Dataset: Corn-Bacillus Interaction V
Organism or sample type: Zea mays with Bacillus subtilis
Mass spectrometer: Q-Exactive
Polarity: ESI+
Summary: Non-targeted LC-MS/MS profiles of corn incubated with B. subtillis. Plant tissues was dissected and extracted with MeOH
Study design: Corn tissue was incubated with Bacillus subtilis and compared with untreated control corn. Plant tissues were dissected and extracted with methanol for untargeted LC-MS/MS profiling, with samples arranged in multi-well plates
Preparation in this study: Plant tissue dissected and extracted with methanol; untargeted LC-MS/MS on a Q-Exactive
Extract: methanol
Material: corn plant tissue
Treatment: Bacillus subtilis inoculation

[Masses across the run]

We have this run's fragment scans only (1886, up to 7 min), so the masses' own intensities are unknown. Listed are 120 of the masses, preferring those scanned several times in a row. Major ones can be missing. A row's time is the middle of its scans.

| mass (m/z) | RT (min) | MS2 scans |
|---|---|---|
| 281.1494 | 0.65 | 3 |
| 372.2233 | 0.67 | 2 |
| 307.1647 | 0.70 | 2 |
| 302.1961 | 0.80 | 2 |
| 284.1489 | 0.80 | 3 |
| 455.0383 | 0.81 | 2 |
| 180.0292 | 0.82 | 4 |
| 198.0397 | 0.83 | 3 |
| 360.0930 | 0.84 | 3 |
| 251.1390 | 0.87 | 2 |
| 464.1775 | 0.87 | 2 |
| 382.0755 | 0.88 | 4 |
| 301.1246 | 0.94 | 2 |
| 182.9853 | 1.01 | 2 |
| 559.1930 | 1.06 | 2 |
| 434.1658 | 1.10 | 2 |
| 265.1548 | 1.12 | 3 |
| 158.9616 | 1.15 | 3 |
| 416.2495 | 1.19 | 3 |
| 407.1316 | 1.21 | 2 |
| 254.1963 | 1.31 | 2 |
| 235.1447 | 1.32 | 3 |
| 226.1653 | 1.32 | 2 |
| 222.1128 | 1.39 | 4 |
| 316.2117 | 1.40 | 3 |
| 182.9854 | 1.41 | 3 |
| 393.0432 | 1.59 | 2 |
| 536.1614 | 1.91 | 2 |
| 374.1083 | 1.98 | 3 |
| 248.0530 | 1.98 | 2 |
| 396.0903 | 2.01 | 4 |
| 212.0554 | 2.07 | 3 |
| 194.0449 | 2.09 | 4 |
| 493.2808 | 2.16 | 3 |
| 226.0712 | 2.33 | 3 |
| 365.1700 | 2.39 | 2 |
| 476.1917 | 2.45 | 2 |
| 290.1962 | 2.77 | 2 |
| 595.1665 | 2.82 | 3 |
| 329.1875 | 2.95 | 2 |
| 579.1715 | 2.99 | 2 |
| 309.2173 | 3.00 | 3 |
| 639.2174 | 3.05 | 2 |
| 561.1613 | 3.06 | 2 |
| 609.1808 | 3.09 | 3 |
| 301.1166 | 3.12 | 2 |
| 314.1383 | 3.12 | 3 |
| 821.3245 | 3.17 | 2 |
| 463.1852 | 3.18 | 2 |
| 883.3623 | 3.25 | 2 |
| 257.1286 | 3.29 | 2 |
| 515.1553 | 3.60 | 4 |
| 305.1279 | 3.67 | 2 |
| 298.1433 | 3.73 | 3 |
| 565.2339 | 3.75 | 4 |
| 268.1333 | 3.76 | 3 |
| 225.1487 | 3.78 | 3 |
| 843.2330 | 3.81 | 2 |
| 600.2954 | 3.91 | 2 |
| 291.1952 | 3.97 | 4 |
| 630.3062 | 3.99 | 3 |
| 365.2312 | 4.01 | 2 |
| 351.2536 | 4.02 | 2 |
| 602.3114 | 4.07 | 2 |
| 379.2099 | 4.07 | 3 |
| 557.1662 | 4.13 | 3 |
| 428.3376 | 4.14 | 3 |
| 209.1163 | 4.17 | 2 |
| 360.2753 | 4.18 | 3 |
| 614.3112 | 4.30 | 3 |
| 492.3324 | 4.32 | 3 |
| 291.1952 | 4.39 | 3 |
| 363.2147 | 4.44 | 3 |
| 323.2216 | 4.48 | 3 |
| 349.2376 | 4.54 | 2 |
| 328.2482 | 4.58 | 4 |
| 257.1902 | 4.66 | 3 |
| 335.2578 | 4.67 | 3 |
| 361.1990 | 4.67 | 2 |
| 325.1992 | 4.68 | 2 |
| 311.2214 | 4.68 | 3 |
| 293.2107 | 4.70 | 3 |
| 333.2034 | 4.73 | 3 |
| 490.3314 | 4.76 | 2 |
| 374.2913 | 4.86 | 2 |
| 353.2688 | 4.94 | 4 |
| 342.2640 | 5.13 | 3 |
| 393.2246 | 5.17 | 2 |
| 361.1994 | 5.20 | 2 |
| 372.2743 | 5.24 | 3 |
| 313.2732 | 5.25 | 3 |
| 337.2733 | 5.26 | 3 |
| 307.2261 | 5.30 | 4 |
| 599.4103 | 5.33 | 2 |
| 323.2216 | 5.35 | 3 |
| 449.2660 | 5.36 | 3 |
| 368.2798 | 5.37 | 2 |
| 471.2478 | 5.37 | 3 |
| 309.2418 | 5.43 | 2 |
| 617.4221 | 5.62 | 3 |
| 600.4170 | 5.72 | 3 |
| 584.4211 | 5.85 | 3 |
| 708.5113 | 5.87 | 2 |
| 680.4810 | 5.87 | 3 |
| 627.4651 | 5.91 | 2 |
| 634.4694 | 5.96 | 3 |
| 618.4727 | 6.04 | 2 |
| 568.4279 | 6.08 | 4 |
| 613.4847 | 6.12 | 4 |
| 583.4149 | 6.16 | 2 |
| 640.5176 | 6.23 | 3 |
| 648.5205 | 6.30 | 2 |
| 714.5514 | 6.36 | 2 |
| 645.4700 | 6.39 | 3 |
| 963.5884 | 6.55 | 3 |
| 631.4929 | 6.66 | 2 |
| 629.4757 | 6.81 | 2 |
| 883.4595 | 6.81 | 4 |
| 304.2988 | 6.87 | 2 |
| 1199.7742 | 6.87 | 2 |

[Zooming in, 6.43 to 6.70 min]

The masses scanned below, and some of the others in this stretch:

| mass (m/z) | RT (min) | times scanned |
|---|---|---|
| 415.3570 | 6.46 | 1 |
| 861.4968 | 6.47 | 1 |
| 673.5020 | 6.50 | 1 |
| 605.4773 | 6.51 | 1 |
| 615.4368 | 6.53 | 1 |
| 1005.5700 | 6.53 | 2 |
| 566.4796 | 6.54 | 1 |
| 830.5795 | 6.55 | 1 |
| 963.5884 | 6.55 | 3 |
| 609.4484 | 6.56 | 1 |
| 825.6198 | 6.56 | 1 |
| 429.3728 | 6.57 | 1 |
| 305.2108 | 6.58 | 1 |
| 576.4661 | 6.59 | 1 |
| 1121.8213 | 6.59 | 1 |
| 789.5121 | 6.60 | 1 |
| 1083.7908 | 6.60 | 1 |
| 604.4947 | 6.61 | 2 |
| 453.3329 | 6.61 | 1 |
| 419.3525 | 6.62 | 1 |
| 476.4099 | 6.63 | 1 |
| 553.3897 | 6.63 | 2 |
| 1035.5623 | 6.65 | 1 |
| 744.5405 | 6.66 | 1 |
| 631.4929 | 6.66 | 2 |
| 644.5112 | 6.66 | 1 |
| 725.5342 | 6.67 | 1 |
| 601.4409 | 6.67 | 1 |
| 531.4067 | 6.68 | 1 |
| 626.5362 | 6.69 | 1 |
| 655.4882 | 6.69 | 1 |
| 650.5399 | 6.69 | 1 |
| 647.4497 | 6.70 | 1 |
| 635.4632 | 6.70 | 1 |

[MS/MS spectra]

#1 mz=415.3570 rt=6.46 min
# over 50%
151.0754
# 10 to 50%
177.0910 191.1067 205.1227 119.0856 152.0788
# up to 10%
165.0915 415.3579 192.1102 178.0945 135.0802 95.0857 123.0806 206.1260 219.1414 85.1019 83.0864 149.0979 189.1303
Best ion formula, uncertain: C28H47O2+.
Candidates for C28H46O2 [M+H]+, with the chance of each:
28% CC(C)=CCCC(C)CCCC(C)CCCC1(C)CCc2cc(O)c(C)c(C)c2O1
13% CC(C)=CCCC(C)CCCC(C)CCCC1(C)CCc2c(C)c(O)cc(C)c2O1
59% not listed
Annotated peaks:
415.3579 = precursor
205.1227 = C13H17O2+
191.1067 = C12H15O2+
177.0910 = C11H13O2+
165.0915 = C10H13O2+
151.0754 = C9H11O2+
119.0856 = C9H11+

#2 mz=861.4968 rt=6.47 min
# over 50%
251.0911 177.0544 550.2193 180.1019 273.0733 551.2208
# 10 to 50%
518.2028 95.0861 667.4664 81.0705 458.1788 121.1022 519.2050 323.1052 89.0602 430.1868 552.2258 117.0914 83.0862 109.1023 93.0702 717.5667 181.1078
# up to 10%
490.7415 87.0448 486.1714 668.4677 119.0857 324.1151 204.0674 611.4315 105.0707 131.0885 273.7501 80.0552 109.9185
Fragments with one fitting formula: 119.0857 C9H11+, 117.0914 C6H13O2+, 105.0707 C8H9+, 95.0861 C7H11+, 93.0702 C7H9+, 89.0602 C4H9O2+, 87.0448 C4H7O2+, 83.0862 C6H11+, 81.0705 C6H9+.

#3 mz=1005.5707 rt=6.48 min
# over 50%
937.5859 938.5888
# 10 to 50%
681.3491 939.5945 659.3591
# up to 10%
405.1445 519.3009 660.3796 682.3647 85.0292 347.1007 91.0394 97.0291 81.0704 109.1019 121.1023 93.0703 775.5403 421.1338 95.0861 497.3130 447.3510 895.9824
Fragments with one fitting formula: 91.0394 C3H7O3+, 85.0292 C4H5O2+.

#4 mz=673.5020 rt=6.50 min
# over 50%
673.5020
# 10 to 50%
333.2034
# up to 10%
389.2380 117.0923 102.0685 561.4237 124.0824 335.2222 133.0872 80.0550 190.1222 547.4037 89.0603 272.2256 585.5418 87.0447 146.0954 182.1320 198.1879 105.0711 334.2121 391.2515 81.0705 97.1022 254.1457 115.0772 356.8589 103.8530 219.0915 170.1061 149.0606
Best ion formula, uncertain: C39H70NaO7+. Another ion of the same compound would help confirm this.

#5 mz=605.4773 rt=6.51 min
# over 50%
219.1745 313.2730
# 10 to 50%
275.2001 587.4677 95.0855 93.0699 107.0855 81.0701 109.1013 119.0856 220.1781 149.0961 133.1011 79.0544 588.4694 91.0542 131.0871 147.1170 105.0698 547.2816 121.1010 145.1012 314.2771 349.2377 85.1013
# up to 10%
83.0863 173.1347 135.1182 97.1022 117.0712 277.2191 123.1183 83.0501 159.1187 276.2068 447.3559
Best ion formula, uncertain: C37H65O6+.
Annotated peaks:
587.4677 = C37H63O5+ loss of H2O
349.2377 = C21H33O4+
313.2730 = C19H37O3+
275.2001 = C18H27O2+
219.1745 = C15H23O+
149.0961 = C10H13O+
147.1170 = C11H15+
145.1012 = C11H13+
133.1011 = C10H13+
119.0856 = C9H11+
109.1013 = C8H13+
107.0855 = C8H11+
105.0698 = C8H9+
97.1022 = C7H13+
95.0855 = C7H11+
93.0699 = C7H9+
91.0542 = C7H7+
85.1013 = C6H13+
83.0863 = C6H11+
83.0501 = C5H7O+
81.0701 = C6H9+
79.0544 = C6H7+

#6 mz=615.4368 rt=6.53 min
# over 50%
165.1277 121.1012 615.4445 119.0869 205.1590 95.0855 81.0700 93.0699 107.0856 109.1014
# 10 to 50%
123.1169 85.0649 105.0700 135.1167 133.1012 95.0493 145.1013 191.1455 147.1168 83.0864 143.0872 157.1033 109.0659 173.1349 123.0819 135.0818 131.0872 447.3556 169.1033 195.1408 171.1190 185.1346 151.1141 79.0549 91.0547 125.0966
Fragments with one fitting formula: 165.1277 C11H17O+, 147.1168 C11H15+, 145.1013 C11H13+, 135.1167 C10H15+, 133.1012 C10H13+, 125.0966 C8H13O+, 123.1169 C9H15+, 109.1014 C8H13+, 107.0856 C8H11+, 105.0700 C8H9+, 95.0855 C7H11+, 95.0493 C6H7O+, 93.0699 C7H9+, 91.0547 C7H7+, 85.0649 C5H9O+, 81.0700 C6H9+, 79.0549 C6H7+.

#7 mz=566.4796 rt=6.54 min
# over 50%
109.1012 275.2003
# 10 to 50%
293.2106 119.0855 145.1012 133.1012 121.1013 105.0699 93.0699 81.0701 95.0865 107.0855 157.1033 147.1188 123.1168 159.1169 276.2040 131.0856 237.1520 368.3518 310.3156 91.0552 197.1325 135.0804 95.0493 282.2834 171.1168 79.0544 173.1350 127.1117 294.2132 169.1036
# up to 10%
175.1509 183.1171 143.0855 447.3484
Ion C34H64NO5+, likely [M+NH4]+ of C34H60O5; structure open.
Annotated peaks:
368.3518 = C23H46NO2+ loss of C11H18O3
293.2106 = C18H29O3+
275.2003 = C18H27O2+
237.1520 = C17H19N+•
197.1325 = C15H17+
183.1171 = C14H15+
171.1168 = C13H15+
159.1169 = C12H15+
145.1012 = C11H13+
143.0855 = C11H11+
135.0804 = C9H11O+
133.1012 = C10H13+
131.0856 = C10H11+
127.1117 = C8H15O+
123.1168 = C9H15+
119.0855 = C9H11+
109.1012 = C8H13+
107.0855 = C8H11+
105.0699 = C8H9+
95.0865 = C7H11+
95.0493 = C6H7O+
93.0699 = C7H9+
91.0552 = C7H7+
81.0701 = C6H9+
79.0544 = C6H7+

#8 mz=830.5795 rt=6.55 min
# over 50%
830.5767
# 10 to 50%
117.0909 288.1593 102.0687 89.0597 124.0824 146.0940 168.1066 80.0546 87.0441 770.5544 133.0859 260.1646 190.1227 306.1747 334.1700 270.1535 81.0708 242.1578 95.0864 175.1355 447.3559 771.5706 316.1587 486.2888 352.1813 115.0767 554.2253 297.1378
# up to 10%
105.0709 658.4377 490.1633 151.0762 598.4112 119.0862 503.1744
Fragments with one fitting formula: 151.0762 C9H11O2+, 133.0859 C6H13O3+, 119.0862 C9H11+, 95.0864 C7H11+, 89.0597 C4H9O2+, 87.0441 C4H7O2+.

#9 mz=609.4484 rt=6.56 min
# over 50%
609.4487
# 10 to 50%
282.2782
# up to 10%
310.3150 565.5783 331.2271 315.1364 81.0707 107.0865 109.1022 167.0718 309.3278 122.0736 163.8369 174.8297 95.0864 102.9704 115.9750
Best ion formula, uncertain: C37H62NaO5+. Another ion of the same compound would help confirm this.

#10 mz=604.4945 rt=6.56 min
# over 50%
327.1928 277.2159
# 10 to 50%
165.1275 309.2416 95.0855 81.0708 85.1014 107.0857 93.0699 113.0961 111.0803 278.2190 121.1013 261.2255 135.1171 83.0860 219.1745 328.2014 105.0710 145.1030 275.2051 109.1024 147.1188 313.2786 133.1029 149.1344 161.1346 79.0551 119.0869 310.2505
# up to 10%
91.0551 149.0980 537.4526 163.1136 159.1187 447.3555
Best ion formula, uncertain: C37H66NO5+.
Annotated peaks:
537.4526 = C33H61O5+ loss of C4H5N
309.2416 = C19H33O3+
277.2159 = C18H29O2+
219.1745 = C15H23O+
165.1275 = C11H17O+
135.1171 = C10H15+
113.0961 = C7H13O+
111.0803 = C7H11O+
107.0857 = C8H11+
95.0855 = C7H11+
93.0699 = C7H9+
91.0551 = C7H7+
85.1014 = C6H13+
83.0860 = C6H11+
81.0708 = C6H9+
79.0551 = C6H7+

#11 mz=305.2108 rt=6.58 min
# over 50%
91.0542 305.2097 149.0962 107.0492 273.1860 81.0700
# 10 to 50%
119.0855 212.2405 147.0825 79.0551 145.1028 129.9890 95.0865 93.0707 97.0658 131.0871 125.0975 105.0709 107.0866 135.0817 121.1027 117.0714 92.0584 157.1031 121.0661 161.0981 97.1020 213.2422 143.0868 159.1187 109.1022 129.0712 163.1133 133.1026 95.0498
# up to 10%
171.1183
Ion formula C19H29O3+; adduct and structure open. This scan alone may not settle the call.
Annotated peaks:
305.2097 = precursor
273.1860 = C18H25O2+ loss of CH4O
149.0962 = C10H13O+ loss of C9H16O2
119.0855 = C9H11+ loss of C10H18O3
109.1022 = C8H13+ loss of C11H16O3
107.0492 = C7H7O+ loss of C12H22O2
105.0709 = C8H9+
97.1020 = C7H13+
97.0658 = C6H9O+
95.0865 = C7H11+
95.0498 = C6H7O+
93.0707 = C7H9+
91.0542 = C7H7+
81.0700 = C6H9+
79.0551 = C6H7+

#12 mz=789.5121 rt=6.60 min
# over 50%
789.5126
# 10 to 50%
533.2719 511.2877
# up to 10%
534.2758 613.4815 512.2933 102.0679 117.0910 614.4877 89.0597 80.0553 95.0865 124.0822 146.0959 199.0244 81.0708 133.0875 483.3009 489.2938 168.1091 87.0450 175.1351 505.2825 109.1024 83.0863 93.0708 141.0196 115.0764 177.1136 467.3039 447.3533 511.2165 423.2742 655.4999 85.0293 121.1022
Precursor loses C6H8O6 to 613.4815. Fragments with one fitting formula: 146.0959 C10H12N+, 117.0910 C6H13O2+, 89.0597 C4H9O2+, 83.0863 C6H11+.

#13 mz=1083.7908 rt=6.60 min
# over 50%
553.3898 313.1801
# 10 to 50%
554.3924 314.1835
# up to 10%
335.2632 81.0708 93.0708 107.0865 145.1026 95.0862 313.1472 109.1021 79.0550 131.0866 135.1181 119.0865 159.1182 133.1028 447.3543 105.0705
Best ion formula, uncertain: C60H116NaO10S2+. Another ion of the same compound would help confirm this. Much of the strong signal is not assigned to this ion.

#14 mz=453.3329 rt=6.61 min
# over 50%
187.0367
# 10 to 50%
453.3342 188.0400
Best ion formula, uncertain: C28H46NaO3+.
Candidates for C28H46O3 [M+Na]+, with the chance of each:
11% Cc1c(O)cc2c(c1C=O)OC(C)(CCCC(C)CCCC(C)CCCC(C)C)CC2
10% Cc1cc(O)c(C=O)c2c1OC(C)(CCCC(C)CCCC(C)CCCC(C)C)CC2
6% CC(=O)c1c(O)ccc2c1OC(C)(CCCC(C)CCCC(C)CCCC(C)C)CC2
4% CC(=O)c1cc2c(cc1O)OC(C)(CCCC(C)CCCC(C)CCCC(C)C)CC2
69% not listed
Annotated peaks:
453.3342 = precursor
187.0367 = C9H8NaO3+

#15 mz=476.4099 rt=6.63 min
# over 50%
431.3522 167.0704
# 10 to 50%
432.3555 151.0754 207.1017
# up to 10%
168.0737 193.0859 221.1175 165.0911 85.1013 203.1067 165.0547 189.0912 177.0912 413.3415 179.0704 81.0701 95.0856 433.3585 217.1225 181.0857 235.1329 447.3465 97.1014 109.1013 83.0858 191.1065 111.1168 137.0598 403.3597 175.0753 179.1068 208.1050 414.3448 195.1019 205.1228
Best ion formula, uncertain: C30H54NO3+. The call may need more than this one scan.
Annotated peaks:
431.3522 = C28H47O3+ loss of C2H7N
413.3415 = C28H45O2+
235.1329 = C14H19O3+
221.1175 = C13H17O3+
217.1225 = C14H17O2+
207.1017 = C12H15O3+
203.1067 = C13H15O2+
193.0859 = C11H13O3+
189.0912 = C12H13O2+
181.0857 = C10H13O3+
179.0704 = C10H11O3+
177.0912 = C11H13O2+
167.0704 = C9H11O3+
165.0911 = C10H13O2+
165.0547 = C9H9O3+
151.0754 = C9H11O2+
95.0856 = C7H11+
85.1013 = C6H13+
81.0701 = C6H9+

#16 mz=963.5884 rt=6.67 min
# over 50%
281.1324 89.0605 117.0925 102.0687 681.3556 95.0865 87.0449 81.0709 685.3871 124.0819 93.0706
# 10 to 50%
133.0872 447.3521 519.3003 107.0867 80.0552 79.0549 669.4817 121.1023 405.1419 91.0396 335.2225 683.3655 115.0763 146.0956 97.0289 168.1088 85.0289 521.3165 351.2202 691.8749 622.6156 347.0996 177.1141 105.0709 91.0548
Fragments with one fitting formula: 97.0289 C5H5O2+, 93.0706 C7H9+, 91.0548 C7H7+, 91.0396 C3H7O3+, 89.0605 C4H9O2+, 87.0449 C4H7O2+, 85.0289 C4H5O2+, 79.0549 C6H7+.

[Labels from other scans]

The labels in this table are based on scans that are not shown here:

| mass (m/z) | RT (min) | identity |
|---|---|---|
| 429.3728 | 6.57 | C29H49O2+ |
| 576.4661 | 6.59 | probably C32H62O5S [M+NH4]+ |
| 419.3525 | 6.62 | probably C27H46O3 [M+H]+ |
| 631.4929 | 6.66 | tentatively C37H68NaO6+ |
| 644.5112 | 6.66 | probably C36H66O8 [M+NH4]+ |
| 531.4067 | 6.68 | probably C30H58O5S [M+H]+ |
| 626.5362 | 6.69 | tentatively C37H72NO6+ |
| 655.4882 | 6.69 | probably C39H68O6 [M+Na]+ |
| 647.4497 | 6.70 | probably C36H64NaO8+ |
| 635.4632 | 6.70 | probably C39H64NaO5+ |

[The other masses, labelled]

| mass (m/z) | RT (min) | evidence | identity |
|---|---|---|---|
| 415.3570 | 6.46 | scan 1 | tentatively C28H47O2+ |
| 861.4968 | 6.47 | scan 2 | unknown |
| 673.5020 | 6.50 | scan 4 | tentatively C39H70NaO7+ |
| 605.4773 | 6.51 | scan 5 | tentatively C37H65O6+ |
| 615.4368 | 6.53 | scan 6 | unknown |
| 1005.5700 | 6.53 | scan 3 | unknown |
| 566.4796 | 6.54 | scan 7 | probably C34H60O5 [M+NH4]+ |
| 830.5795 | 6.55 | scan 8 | unknown |
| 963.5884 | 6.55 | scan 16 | unknown |
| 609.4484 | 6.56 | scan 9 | tentatively C37H62NaO5+ |
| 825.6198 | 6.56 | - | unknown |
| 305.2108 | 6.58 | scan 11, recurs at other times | probably C19H29O3+ (perhaps background, or a peak's tail) |
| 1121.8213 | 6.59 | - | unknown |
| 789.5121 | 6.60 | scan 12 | unknown |
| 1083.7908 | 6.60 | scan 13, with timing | probably [2M+Na]+ of the molecule that gives 531.4067 (C30H58O5S) |
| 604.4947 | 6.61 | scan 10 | tentatively C37H66NO5+ |
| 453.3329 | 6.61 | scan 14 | tentatively C28H46NaO3+ |
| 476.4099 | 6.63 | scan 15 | tentatively C30H54NO3+ |
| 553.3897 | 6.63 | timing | probably [M+Na]+ of the molecule that gives 531.4067 (C30H58O5S) |
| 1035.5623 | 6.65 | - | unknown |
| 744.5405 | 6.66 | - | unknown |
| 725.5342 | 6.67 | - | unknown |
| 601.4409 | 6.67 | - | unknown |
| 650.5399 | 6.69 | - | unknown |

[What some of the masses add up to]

- At 6.68 min, 3 masses probably come from one molecule, C30H58O5S: 531.4067 [M+H]+, 553.3897 [M+Na]+ and 1083.7908 [2M+Na]+.